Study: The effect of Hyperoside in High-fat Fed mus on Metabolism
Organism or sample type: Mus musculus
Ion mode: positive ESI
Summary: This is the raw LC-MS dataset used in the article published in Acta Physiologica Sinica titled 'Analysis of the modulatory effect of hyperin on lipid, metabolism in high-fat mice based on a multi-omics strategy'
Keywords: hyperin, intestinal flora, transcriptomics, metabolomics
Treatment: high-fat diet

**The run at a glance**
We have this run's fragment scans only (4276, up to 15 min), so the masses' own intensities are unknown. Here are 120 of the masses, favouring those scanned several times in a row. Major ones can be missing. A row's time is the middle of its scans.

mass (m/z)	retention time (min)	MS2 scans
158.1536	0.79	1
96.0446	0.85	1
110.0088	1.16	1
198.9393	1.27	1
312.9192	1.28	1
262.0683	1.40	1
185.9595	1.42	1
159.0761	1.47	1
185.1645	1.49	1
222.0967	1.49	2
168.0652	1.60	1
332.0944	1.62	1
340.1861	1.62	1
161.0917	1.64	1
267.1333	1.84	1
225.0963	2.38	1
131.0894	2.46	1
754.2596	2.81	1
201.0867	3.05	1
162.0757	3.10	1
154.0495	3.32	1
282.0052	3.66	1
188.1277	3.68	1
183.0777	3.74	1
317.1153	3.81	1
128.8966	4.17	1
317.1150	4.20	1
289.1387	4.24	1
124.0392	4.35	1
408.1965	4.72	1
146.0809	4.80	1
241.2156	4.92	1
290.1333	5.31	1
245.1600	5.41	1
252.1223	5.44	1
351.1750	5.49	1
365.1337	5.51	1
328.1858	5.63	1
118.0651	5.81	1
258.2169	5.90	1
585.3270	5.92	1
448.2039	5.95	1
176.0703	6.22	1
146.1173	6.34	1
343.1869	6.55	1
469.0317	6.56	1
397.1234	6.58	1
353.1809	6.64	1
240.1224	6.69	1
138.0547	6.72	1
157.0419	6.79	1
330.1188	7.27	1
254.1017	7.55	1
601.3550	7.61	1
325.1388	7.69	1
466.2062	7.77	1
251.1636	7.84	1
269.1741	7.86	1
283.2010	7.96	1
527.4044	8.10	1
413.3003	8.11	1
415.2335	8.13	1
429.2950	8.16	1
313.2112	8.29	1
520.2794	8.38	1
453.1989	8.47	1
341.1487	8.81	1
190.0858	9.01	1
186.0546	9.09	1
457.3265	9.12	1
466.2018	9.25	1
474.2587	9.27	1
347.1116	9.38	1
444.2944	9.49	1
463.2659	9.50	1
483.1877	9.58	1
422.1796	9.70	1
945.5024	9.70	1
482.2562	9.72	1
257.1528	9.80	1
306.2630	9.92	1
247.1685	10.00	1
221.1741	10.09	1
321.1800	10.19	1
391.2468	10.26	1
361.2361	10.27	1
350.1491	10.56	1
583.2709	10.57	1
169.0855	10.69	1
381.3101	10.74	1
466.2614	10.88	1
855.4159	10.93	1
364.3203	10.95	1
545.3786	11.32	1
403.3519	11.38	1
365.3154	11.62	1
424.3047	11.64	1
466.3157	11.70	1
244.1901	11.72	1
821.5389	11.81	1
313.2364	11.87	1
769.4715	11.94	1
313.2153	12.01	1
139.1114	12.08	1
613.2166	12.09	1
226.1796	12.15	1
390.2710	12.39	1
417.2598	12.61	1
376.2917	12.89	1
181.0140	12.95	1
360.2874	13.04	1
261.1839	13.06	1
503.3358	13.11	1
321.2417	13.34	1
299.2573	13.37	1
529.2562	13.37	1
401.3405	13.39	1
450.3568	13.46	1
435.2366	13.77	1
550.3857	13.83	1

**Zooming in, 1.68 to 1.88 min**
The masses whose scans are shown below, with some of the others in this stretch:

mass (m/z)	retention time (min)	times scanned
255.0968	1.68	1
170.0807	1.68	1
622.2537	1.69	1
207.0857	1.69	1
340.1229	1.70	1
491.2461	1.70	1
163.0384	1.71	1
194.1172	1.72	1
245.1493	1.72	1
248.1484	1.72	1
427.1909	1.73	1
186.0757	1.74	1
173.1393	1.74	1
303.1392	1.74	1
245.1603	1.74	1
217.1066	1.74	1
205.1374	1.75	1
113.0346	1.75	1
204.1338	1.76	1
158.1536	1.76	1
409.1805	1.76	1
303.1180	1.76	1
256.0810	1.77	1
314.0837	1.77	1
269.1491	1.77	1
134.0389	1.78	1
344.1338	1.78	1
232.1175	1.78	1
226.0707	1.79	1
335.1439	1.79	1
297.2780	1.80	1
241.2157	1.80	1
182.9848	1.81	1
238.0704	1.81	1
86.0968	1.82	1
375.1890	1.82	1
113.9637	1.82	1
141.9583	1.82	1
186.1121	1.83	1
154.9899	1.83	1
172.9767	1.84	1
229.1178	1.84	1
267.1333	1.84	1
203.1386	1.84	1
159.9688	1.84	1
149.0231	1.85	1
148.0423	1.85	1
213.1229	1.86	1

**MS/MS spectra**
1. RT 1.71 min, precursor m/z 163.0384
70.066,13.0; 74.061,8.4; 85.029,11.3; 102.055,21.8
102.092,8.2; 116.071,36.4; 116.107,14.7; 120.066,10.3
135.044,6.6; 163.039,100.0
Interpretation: Neutral losses: CO to 135.044. Fragments with one fitting formula: 116.071 C5H10NO2+, 102.055 C4H8NO2+, 85.029 C4H5O2+. No formula scored well. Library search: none.

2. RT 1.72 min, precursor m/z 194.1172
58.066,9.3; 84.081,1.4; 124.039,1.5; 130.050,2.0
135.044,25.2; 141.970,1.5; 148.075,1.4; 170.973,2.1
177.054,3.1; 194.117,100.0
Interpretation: Tentatively (4-carboxyphenyl)methyl-trimethylazanium, C[N+](C)(C)Cc1ccc(C(=O)O)cc1 or a related isomer (C11H16NO2, [M]+). Estimated probability 0.51.
Peak formulas, by exact mass:
- m/z 194.117 C11H16NO2+ (precursor)
- m/z 148.075 C9H10NO+ (C2H6O lost)
- m/z 135.044 C8H7O2+ (C3H9N lost)
- m/z 124.039 C6H6NO2+ (C5H10 lost)
- m/z 84.081 C5H10N+
- m/z 58.066 C3H8N+
Ranked candidates for C11H16NO2 [M]+:
- (4-carboxyphenyl)methyl-trimethylazanium, C[N+](C)(C)Cc1ccc(C(=O)O)cc1, p=0.33
- (3-carboxyphenyl)methyl-trimethylazanium, C[N+](C)(C)Cc1cccc(C(=O)O)c1, p=0.06
- other, p=0.61

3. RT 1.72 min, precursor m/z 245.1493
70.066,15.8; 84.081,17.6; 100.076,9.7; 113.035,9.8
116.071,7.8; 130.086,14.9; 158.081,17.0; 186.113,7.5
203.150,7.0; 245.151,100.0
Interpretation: Likely formula C11H20N2O4 ([M+H]+, ion C11H21N2O4+). Estimated probability 0.82.
Peak formulas, by exact mass:
- m/z 245.151 C11H21N2O4+ (precursor)
- m/z 186.113 C9H16NO3+ (C2H5NO lost)
- m/z 158.081 C7H12NO3+ (C4H9NO lost)
- m/z 130.086 C6H12NO2+
- m/z 116.071 C5H10NO2+
- m/z 113.035 C4H5N2O2+
- m/z 100.076 C5H10NO+
- m/z 84.081 C5H10N+
- m/z 70.066 C4H8N+

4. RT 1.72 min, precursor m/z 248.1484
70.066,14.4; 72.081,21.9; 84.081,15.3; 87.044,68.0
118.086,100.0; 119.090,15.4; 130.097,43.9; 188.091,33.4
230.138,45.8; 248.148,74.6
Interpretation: Likely formula C11H21NO5 ([M+H]+, ion C11H22NO5+). Estimated probability 0.78.
Peak formulas, by exact mass:
- m/z 248.148 C11H22NO5+ (precursor)
- m/z 230.138 C11H20NO4+ (H2O lost)
- m/z 188.091 C8H14NO4+ (C3H8O lost)
- m/z 118.086 C5H12NO2+
- m/z 87.044 C4H7O2+
- m/z 84.081 C5H10N+
- m/z 72.081 C4H10N+
- m/z 70.066 C4H8N+

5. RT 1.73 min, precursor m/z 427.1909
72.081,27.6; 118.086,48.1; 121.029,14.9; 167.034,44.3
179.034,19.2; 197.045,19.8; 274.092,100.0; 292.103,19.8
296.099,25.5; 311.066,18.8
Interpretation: Ion formula probably C16H31N2O11+. Estimated probability 0.64.
Peak formulas, by exact mass:
- m/z 296.099 C10H18NO9+
- m/z 292.103 C11H18NO8+
- m/z 197.045 C9H9O5+
- m/z 179.034 C9H7O4+
- m/z 167.034 C8H7O4+
- m/z 121.029 C7H5O2+
- m/z 118.086 C5H12NO2+
- m/z 72.081 C4H10N+

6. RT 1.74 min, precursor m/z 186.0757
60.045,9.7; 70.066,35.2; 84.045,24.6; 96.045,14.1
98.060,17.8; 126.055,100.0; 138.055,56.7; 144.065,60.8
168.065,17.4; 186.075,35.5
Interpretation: Composition C8H12NO4+; not identified further. Estimated probability 1.00.
Peak formulas, by exact mass:
- m/z 186.075 C8H12NO4+ (precursor)
- m/z 168.065 C8H10NO3+ (H2O lost)
- m/z 144.065 C6H10NO3+ (C2H2O lost)
- m/z 138.055 C7H8NO2+ (CH4O2 lost)
- m/z 126.055 C6H8NO2+ (C2H4O2 lost)
- m/z 98.060 C5H8NO+ (C3H4O3 lost)
- m/z 96.045 C5H6NO+ (C3H6O3 lost)
- m/z 84.045 C4H6NO+
- m/z 70.066 C4H8N+
- m/z 60.045 C2H6NO+

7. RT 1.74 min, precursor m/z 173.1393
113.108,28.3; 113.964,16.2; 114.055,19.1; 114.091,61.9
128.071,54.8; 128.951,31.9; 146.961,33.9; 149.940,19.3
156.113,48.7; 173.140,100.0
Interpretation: Tentatively Acetylagmatine, CC(=O)NCCCCNC(=N)N (C7H16N4O, [M+H]+).

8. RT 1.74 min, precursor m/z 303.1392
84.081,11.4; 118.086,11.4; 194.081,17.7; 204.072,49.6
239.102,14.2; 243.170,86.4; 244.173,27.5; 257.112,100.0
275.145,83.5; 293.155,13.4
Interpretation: Neutral losses: CO to 275.145. Fragments with one fitting formula: 118.086 C5H12NO2+, 84.081 C5H10N+. No formula scored well. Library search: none.

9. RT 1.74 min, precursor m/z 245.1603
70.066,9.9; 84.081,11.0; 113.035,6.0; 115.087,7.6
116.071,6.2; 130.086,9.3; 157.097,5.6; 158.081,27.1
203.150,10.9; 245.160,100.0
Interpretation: Likely formula C10H20N4O3 ([M+H]+, ion C10H21N4O3+). Estimated probability 0.94. Class: Carboxylic acids and derivatives.
Peak formulas, by exact mass:
- m/z 245.160 C10H21N4O3+ (precursor)
- m/z 203.150 C8H19N4O2+ (C2H2O lost)
- m/z 158.081 C7H12NO3+ (C3H9N3 lost)
- m/z 157.097 C7H13N2O2+ (C3H8N2O lost)
- m/z 130.086 C6H12NO2+
- m/z 116.071 C5H10NO2+
- m/z 115.087 C5H11N2O+
- m/z 113.035 C4H5N2O2+
- m/z 84.081 C5H10N+
- m/z 70.066 C4H8N+
Ranked candidates for C10H20N4O3 [M+H]+:
- CC(=O)NC(CCCNC(=N)N(C)C)C(=O)O (in silico), p=0.10
- CN=C(NC)NCCCC(NC(C)=O)C(=O)O (in silico), p=0.04
- other, p=0.86

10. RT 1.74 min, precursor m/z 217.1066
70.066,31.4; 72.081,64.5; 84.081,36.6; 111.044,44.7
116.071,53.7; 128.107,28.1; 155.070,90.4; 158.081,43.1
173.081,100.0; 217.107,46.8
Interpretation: Fragments with one fitting formula: 173.081 C8H13O4+, 158.081 C7H12NO3+, 155.070 C8H11O3+, 111.044 C6H7O2+, 84.081 C5H10N+. Commonly read as 84.081 (lysine or pipecolate immonium), though other structures fit. No formula scored well. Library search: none.

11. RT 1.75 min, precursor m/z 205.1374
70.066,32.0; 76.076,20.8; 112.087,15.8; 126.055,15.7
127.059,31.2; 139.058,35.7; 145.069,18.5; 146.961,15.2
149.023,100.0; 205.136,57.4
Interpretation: Ion formula probably C8H18N3O3+. What was isolated is the M+1 isotope of that ion.

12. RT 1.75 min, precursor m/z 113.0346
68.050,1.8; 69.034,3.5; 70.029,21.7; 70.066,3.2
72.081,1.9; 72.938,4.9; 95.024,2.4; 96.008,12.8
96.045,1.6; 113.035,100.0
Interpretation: Tentatively Uracil, O=c1cc[nH]c(=O)[nH]1 or a related isomer (C4H4N2O2, [M+H]+). Estimated probability 0.56.
Peak formulas, by exact mass:
- m/z 113.035 C4H5N2O2+ (precursor)
- m/z 96.008 C4H2NO2+ (NH3 lost)
- m/z 95.024 C4H3N2O+ (H2O lost)
- m/z 70.029 C3H4NO+ (HNCO lost)
Ranked candidates for C4H4N2O2 [M+H]+:
- Uracil, O=c1cc[nH]c(=O)[nH]1, p=0.38
- other, p=0.62

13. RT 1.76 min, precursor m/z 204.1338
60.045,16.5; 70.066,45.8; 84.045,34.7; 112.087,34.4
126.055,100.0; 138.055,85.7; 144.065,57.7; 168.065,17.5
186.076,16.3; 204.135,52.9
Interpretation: Ion formula probably C8H18N3O3+. Estimated probability 0.74.
Peak formulas, by exact mass:
- m/z 204.135 C8H18N3O3+ (precursor)
- m/z 144.065 C6H10NO3+ (C2H8N2 lost)
- m/z 126.055 C6H8NO2+
- m/z 112.087 C5H10N3+ (C3H8O3 lost)
- m/z 84.045 C4H6NO+
- m/z 70.066 C4H8N+
- m/z 60.045 C2H6NO+

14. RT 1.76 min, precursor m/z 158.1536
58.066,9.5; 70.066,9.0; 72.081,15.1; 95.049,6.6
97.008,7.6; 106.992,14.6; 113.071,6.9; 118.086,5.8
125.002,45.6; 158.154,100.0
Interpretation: Likely formula C9H19NO ([M+H]+, ion C9H20NO+).

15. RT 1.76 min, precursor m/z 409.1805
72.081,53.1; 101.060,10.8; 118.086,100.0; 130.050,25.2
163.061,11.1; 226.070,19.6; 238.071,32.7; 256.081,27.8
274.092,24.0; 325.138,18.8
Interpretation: Fragments with one fitting formula: 130.050 C5H8NO3+, 118.086 C5H12NO2+, 101.060 C5H9O2+. No formula scored well. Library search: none.

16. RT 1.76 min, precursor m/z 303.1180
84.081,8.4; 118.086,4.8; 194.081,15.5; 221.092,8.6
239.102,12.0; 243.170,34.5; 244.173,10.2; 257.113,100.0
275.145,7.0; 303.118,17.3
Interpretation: Likely formula C12H18N2O7 ([M+H]+, ion C12H19N2O7+). Estimated probability 0.83. Class: Carboxylic acids and derivatives.
Peak formulas, by exact mass:
- m/z 303.118 C12H19N2O7+ (precursor)
- m/z 257.113 C11H17N2O5+ (CH2O2 lost)
- m/z 239.102 C11H15N2O4+ (CH2O2 + H2O lost)
- m/z 221.092 C11H13N2O3+
- m/z 194.081 C10H12NO3+
- m/z 118.086 C5H12NO2+
- m/z 84.081 C5H10N+
Ranked candidates for C12H18N2O7 [M+H]+:
- NC(CCCCN1C(=O)CC(O)(CC(=O)O)C1=O)C(=O)O, p=0.07
- 6-amino-4-(2-amino-2-carboxyethyl)-5-oxonon-3-enedioic acid, NC(CC(=CCC(=O)O)C(=O)C(N)CCC(=O)O)C(=O)O, p=0.04
- NC(CCCCNC(=O)CC(=CC(=O)O)C(=O)O)C(=O)O (in silico), p=0.04
- NC(CCCCNC(=O)C(=CC(=O)O)CC(=O)O)C(=O)O (in silico), p=0.03
- other, p=0.82

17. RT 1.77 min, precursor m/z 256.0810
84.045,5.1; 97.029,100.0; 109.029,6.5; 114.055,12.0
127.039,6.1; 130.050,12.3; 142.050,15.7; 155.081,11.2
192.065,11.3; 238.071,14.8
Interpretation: Composition C11H14NO6+; not identified further. Estimated probability 0.99. Class: Carboxylic acids and derivatives.
Peak formulas, by exact mass:
- m/z 238.071 C11H12NO5+ (H2O lost)
- m/z 192.065 C10H10NO3+ (CH2O2 + H2O lost)
- m/z 142.050 C6H8NO3+
- m/z 130.050 C5H8NO3+
- m/z 127.039 C6H7O3+
- m/z 114.055 C5H8NO2+
- m/z 109.029 C6H5O2+
- m/z 97.029 C5H5O2+
- m/z 84.045 C4H6NO+

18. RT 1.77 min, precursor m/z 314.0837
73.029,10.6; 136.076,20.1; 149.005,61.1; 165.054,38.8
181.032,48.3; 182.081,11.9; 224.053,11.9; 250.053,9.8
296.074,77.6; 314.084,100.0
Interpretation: Neutral losses: H2O to 296.074. Fragments with one fitting formula: 136.076 C8H10NO+. Commonly read as 136.076 (tyrosine immonium), though other structures fit. Formula candidates: C17H16NO3S+ 0.43. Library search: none.

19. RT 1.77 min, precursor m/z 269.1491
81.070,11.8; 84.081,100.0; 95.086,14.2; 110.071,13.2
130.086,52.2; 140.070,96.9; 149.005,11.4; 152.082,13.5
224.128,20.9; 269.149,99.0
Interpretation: Likely formula C13H20N2O4 ([M+H]+, ion C13H21N2O4+). Estimated probability 0.87. Class: Carboxylic acids and derivatives.
Peak formulas, by exact mass:
- m/z 269.149 C13H21N2O4+ (precursor)
- m/z 224.128 C12H18NO3+ (CH3NO lost)
- m/z 140.070 C7H10NO2+
- m/z 130.086 C6H12NO2+
- m/z 95.086 C7H11+
- m/z 84.081 C5H10N+
- m/z 81.070 C6H9+

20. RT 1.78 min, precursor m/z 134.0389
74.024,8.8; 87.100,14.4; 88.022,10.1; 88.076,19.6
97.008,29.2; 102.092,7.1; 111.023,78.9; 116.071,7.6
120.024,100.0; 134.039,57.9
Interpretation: No formula scored well. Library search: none.

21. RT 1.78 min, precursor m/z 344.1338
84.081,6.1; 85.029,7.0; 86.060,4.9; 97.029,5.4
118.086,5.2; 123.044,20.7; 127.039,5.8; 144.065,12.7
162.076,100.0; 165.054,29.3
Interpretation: Likely formula C15H21NO8 ([M+H]+, ion C15H22NO8+). Estimated probability 0.95.
Peak formulas, by exact mass:
- m/z 165.054 C9H9O3+
- m/z 162.076 C6H12NO4+
- m/z 144.065 C6H10NO3+
- m/z 127.039 C6H7O3+
- m/z 123.044 C7H7O2+
- m/z 118.086 C5H12NO2+
- m/z 97.029 C5H5O2+
- m/z 86.060 C4H8NO+
- m/z 85.029 C4H5O2+
- m/z 84.081 C5H10N+

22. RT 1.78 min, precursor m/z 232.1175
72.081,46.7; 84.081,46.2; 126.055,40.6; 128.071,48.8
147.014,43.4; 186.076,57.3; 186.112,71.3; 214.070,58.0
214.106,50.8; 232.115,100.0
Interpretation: Likely formula C10H17NO5 ([M+H]+, ion C10H18NO5+). Estimated probability 0.91. Class: Carboxylic acids and derivatives.
Peak formulas, by exact mass:
- m/z 232.115 C10H18NO5+ (precursor)
- m/z 186.112 C9H16NO3+ (CH2O2 lost)
- m/z 186.076 C8H12NO4+ (C2H6O lost)
- m/z 128.071 C6H10NO2+
- m/z 126.055 C6H8NO2+
- m/z 84.081 C5H10N+
- m/z 72.081 C4H10N+
Ranked candidates for C10H17NO5 [M+H]+:
- CC(C)C(C(=O)O)N1CC(O)CC1C(=O)O, p=0.39
- aminoadipic-acid-C4:0, CCCC(=O)NC(CCCC(=O)O)C(=O)O, p=0.04
- CC(C)(C)OC(=O)N1CC(O)CC1C(=O)O, p=0.03
- other, p=0.54

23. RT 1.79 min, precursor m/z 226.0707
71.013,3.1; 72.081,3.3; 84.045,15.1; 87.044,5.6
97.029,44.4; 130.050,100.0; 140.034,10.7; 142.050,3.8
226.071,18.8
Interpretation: Composition C10H12NO5+; not identified further. Estimated probability 1.00. Class: Carboxylic acids and derivatives.
Peak formulas, by exact mass:
- m/z 226.071 C10H12NO5+ (precursor)
- m/z 140.034 C6H6NO3+ (C4H6O2 lost)
- m/z 130.050 C5H8NO3+ (C5H4O2 lost)
- m/z 97.029 C5H5O2+
- m/z 87.044 C4H7O2+
- m/z 84.045 C4H6NO+

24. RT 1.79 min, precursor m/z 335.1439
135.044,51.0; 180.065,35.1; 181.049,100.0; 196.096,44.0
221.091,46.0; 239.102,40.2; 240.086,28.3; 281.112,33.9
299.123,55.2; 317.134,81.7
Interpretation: Likely formula C13H22N2O8 ([M+H]+, ion C13H23N2O8+). Estimated probability 0.96.
Peak formulas, by exact mass:
- m/z 317.134 C13H21N2O7+ (H2O lost)
- m/z 299.123 C13H19N2O6+ (2 H2O lost)
- m/z 281.112 C13H17N2O5+ (3 H2O lost)
- m/z 240.086 C11H14NO5+
- m/z 239.102 C11H15N2O4+
- m/z 221.091 C11H13N2O3+
- m/z 196.096 C10H14NO3+
- m/z 181.049 C9H9O4+
- m/z 180.065 C9H10NO3+
- m/z 135.044 C8H7O2+
Ranked candidates for C13H22N2O8 [M+H]+:
- 5,7-Di-N-acetyl-legionaminic acid, CC(=O)NC(C(C)O)C1OC(O)(C(=O)O)CC(O)C1NC(C)=O, p=0.14
- 5,7-diacetamido-4,6,8-trihydroxy-2-oxononanoic acid, CC(=O)NC(C(C)O)C(O)C(NC(C)=O)C(O)CC(=O)C(=O)O, p=0.08
- other, p=0.78

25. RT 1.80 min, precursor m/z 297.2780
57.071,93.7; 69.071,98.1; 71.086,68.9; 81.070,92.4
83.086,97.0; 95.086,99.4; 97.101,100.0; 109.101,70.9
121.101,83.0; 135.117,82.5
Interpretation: Fragments with one fitting formula: 109.101 C8H13+, 97.101 C7H13+, 95.086 C7H11+, 83.086 C6H11+, 81.070 C6H9+. No formula scored well. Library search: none.

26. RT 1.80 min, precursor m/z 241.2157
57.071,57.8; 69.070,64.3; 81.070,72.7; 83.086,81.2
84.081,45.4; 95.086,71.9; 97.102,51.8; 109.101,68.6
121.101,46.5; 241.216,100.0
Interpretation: Fragments with one fitting formula: 109.101 C8H13+, 97.102 C7H13+, 95.086 C7H11+, 83.086 C6H11+. No formula scored well. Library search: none.

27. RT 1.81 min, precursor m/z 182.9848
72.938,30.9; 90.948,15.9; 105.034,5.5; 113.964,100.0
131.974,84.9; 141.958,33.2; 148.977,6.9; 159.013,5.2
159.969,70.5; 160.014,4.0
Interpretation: Likely inorganic or metal-containing ion. Estimated probability 0.80.

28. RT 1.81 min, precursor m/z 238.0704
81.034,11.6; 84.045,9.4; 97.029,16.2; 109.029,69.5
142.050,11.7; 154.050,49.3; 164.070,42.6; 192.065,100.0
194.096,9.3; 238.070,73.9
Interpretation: Composition C11H12NO5+; not identified further. Estimated probability 0.99.
Peak formulas, by exact mass:
- m/z 238.070 C11H12NO5+ (precursor)
- m/z 192.065 C10H10NO3+ (CH2O2 lost)
- m/z 164.070 C9H10NO2+ (C2H2O3 lost)
- m/z 154.050 C7H8NO3+ (C4H4O2 lost)
- m/z 142.050 C6H8NO3+ (C5H4O2 lost)
- m/z 109.029 C6H5O2+
- m/z 97.029 C5H5O2+
- m/z 84.045 C4H6NO+
- m/z 81.034 C5H5O+

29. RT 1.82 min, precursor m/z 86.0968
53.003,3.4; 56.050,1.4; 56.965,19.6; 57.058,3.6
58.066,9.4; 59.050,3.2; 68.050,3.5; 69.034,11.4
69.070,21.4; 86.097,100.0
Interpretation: Neutral losses: NH3 to 69.070, C2H4 to 58.066. No formula scored well. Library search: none.

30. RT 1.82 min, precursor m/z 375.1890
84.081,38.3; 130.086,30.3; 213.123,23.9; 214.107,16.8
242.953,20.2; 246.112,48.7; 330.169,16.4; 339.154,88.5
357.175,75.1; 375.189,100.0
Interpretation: Neutral losses: CH3NO to 330.169. Fragments with one fitting formula: 130.086 C6H12NO2+, 84.081 C5H10N+. Commonly read as 84.081 (lysine or pipecolate immonium), though other structures fit. No formula scored well. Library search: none.

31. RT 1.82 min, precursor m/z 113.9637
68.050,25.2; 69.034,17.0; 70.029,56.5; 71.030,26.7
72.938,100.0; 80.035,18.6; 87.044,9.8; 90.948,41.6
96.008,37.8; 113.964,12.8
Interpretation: Likely iron adduct ion: FeC2H4NO+. Estimated probability 0.97.

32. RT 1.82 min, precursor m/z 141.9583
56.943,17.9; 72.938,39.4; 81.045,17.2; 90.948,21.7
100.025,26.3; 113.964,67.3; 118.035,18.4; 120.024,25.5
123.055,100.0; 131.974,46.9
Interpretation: Likely iron adduct ion: FeC3H4NO2+. Estimated probability 0.97.

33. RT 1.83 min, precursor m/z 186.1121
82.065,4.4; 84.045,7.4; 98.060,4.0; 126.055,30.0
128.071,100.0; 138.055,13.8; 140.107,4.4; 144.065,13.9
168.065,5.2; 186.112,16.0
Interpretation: Composition C9H16NO3+; not identified further. Estimated probability 1.00. Class: Carboxylic acids and derivatives.
Peak formulas, by exact mass:
- m/z 186.112 C9H16NO3+ (precursor)
- m/z 144.065 C6H10NO3+ (C3H6 lost)
- m/z 140.107 C8H14NO+ (CH2O2 lost)
- m/z 138.055 C7H8NO2+
- m/z 128.071 C6H10NO2+ (C3H6O lost)
- m/z 126.055 C6H8NO2+ (C3H8O lost)
- m/z 84.045 C4H6NO+
- m/z 82.065 C5H8N+

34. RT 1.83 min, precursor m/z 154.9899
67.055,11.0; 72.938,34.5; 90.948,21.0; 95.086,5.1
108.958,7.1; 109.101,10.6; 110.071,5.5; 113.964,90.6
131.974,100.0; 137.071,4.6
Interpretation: Likely inorganic or metal-containing ion. Estimated probability 0.80.

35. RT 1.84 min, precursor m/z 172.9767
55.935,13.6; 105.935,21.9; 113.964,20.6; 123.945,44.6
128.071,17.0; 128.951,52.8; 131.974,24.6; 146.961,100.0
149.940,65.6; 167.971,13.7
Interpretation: Likely inorganic or metal-containing ion. Estimated probability 0.80.

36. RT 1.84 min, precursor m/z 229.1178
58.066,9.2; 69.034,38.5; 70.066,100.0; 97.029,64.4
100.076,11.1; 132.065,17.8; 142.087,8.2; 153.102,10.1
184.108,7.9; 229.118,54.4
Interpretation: Likely formula C10H16N2O4 ([M+H]+, ion C10H17N2O4+). Estimated probability 0.82.
Peak formulas, by exact mass:
- m/z 229.118 C10H17N2O4+ (precursor)
- m/z 153.102 C8H13N2O+ (C2H4O3 lost)
- m/z 142.087 C7H12NO2+ (C3H5NO2 lost)
- m/z 132.065 C5H10NO3+ (C5H7NO lost)
- m/z 100.076 C5H10NO+
- m/z 97.029 C5H5O2+
- m/z 70.066 C4H8N+
- m/z 69.034 C4H5O+
- m/z 58.066 C3H8N+

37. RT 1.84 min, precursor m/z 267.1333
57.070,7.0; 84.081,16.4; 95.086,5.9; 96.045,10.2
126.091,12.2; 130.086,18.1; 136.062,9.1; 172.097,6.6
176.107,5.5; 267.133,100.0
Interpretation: Ion formula probably C13H19N2O4+. Estimated probability 0.56.
Peak formulas, by exact mass:
- m/z 267.133 C13H19N2O4+ (precursor)
- m/z 176.107 C11H14NO+ (C2H5NO3 lost)
- m/z 172.097 C8H14NO3+ (C5H5NO lost)
- m/z 130.086 C6H12NO2+
- m/z 126.091 C7H12NO+
- m/z 96.045 C5H6NO+
- m/z 95.086 C7H11+
- m/z 84.081 C5H10N+
- m/z 57.070 C4H9+

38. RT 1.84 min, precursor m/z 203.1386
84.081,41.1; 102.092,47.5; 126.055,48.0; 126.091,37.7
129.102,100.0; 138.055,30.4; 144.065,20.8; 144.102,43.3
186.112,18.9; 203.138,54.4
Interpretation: Composition C9H19N2O3+; not identified further. Estimated probability 1.00. Class: Carboxylic acids and derivatives.
Peak formulas, by exact mass:
- m/z 203.138 C9H19N2O3+ (precursor)
- m/z 186.112 C9H16NO3+ (NH3 lost)
- m/z 144.102 C7H14NO2+ (C2H5NO lost)
- m/z 144.065 C6H10NO3+ (C3H9N lost)
- m/z 129.102 C6H13N2O+ (C3H6O2 lost)
- m/z 126.091 C7H12NO+ (C2H7NO2 lost)
- m/z 126.055 C6H8NO2+
- m/z 102.092 C5H12NO+
- m/z 84.081 C5H10N+

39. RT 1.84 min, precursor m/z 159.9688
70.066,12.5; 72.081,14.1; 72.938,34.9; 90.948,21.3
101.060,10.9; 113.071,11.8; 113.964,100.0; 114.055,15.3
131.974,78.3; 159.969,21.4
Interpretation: Likely inorganic or metal-containing ion. Estimated probability 0.80.

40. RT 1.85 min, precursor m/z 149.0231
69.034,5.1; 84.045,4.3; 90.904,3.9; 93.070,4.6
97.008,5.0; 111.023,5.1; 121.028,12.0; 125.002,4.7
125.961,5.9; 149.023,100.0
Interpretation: Neutral losses: CO to 121.028. Fragments with one fitting formula: 84.045 C4H6NO+. Commonly read as 84.045 (glutamate or glutamine fragment), though other structures fit. No formula scored well. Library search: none.

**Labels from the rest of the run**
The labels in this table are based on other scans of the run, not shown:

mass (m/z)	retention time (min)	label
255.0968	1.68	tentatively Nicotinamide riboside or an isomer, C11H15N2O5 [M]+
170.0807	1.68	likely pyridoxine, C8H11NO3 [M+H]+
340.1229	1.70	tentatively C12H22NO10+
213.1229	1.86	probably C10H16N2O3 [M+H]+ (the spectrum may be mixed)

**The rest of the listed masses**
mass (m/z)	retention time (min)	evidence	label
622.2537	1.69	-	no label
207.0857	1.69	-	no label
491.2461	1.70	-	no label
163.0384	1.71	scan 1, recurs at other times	no label (perhaps background, or a peak's tail)
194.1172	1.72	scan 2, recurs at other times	tentatively (4-carboxyphenyl)methyl-trimethylazanium or an isomer, C11H16NO2 [M]+, usually a lab contaminant (perhaps background, or a peak's tail)
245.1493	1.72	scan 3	probably C11H20N2O4 [M+H]+
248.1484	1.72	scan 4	probably C11H21NO5 [M+H]+
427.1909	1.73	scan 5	tentatively C16H31N2O11+
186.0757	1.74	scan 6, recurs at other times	C8H12NO4+ (perhaps background, or a peak's tail)
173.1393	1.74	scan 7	tentatively Acetylagmatine, C7H16N4O [M+H]+
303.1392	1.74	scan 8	no label
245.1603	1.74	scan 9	probably C10H20N4O3 [M+H]+
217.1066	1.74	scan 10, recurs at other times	no label (perhaps background, or a peak's tail)
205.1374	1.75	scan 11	perhaps an isotope peak of C8H18N3O3+
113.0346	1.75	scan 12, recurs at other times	tentatively Uracil or an isomer, C4H4N2O2 [M+H]+ (perhaps background, or a peak's tail)
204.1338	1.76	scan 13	tentatively C8H18N3O3+
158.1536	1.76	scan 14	probably C9H19NO [M+H]+
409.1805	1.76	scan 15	no label
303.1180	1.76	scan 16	probably C12H18N2O7 [M+H]+
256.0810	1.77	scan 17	C11H14NO6+
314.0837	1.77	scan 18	no label
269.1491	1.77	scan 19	probably C13H20N2O4 [M+H]+
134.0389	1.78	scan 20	no label
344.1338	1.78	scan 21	probably C15H21NO8 [M+H]+
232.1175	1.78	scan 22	probably C10H17NO5 [M+H]+
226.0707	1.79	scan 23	C10H12NO5+
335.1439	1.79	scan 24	probably C13H22N2O8 [M+H]+
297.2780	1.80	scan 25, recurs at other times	no label (perhaps background, or a peak's tail)
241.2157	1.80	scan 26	no label
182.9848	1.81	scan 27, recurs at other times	probably an inorganic or metal-containing ion (perhaps background, or a peak's tail)
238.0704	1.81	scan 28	C11H12NO5+
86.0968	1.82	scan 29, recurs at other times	no label (perhaps background, or a peak's tail)
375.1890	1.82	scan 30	no label
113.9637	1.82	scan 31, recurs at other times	probably an iron adduct ion (perhaps background, or a peak's tail)
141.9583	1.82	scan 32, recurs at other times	probably an iron adduct ion (perhaps background, or a peak's tail)
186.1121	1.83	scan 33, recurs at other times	C9H16NO3+ (perhaps background, or a peak's tail)
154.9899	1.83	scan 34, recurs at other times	probably an inorganic or metal-containing ion (perhaps background, or a peak's tail)
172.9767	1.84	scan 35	probably an inorganic or metal-containing ion
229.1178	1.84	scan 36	probably C10H16N2O4 [M+H]+
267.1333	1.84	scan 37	tentatively C13H19N2O4+
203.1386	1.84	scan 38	C9H19N2O3+
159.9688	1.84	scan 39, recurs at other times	probably an inorganic or metal-containing ion (perhaps background, or a peak's tail)
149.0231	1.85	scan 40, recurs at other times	no label (perhaps background, or a peak's tail)
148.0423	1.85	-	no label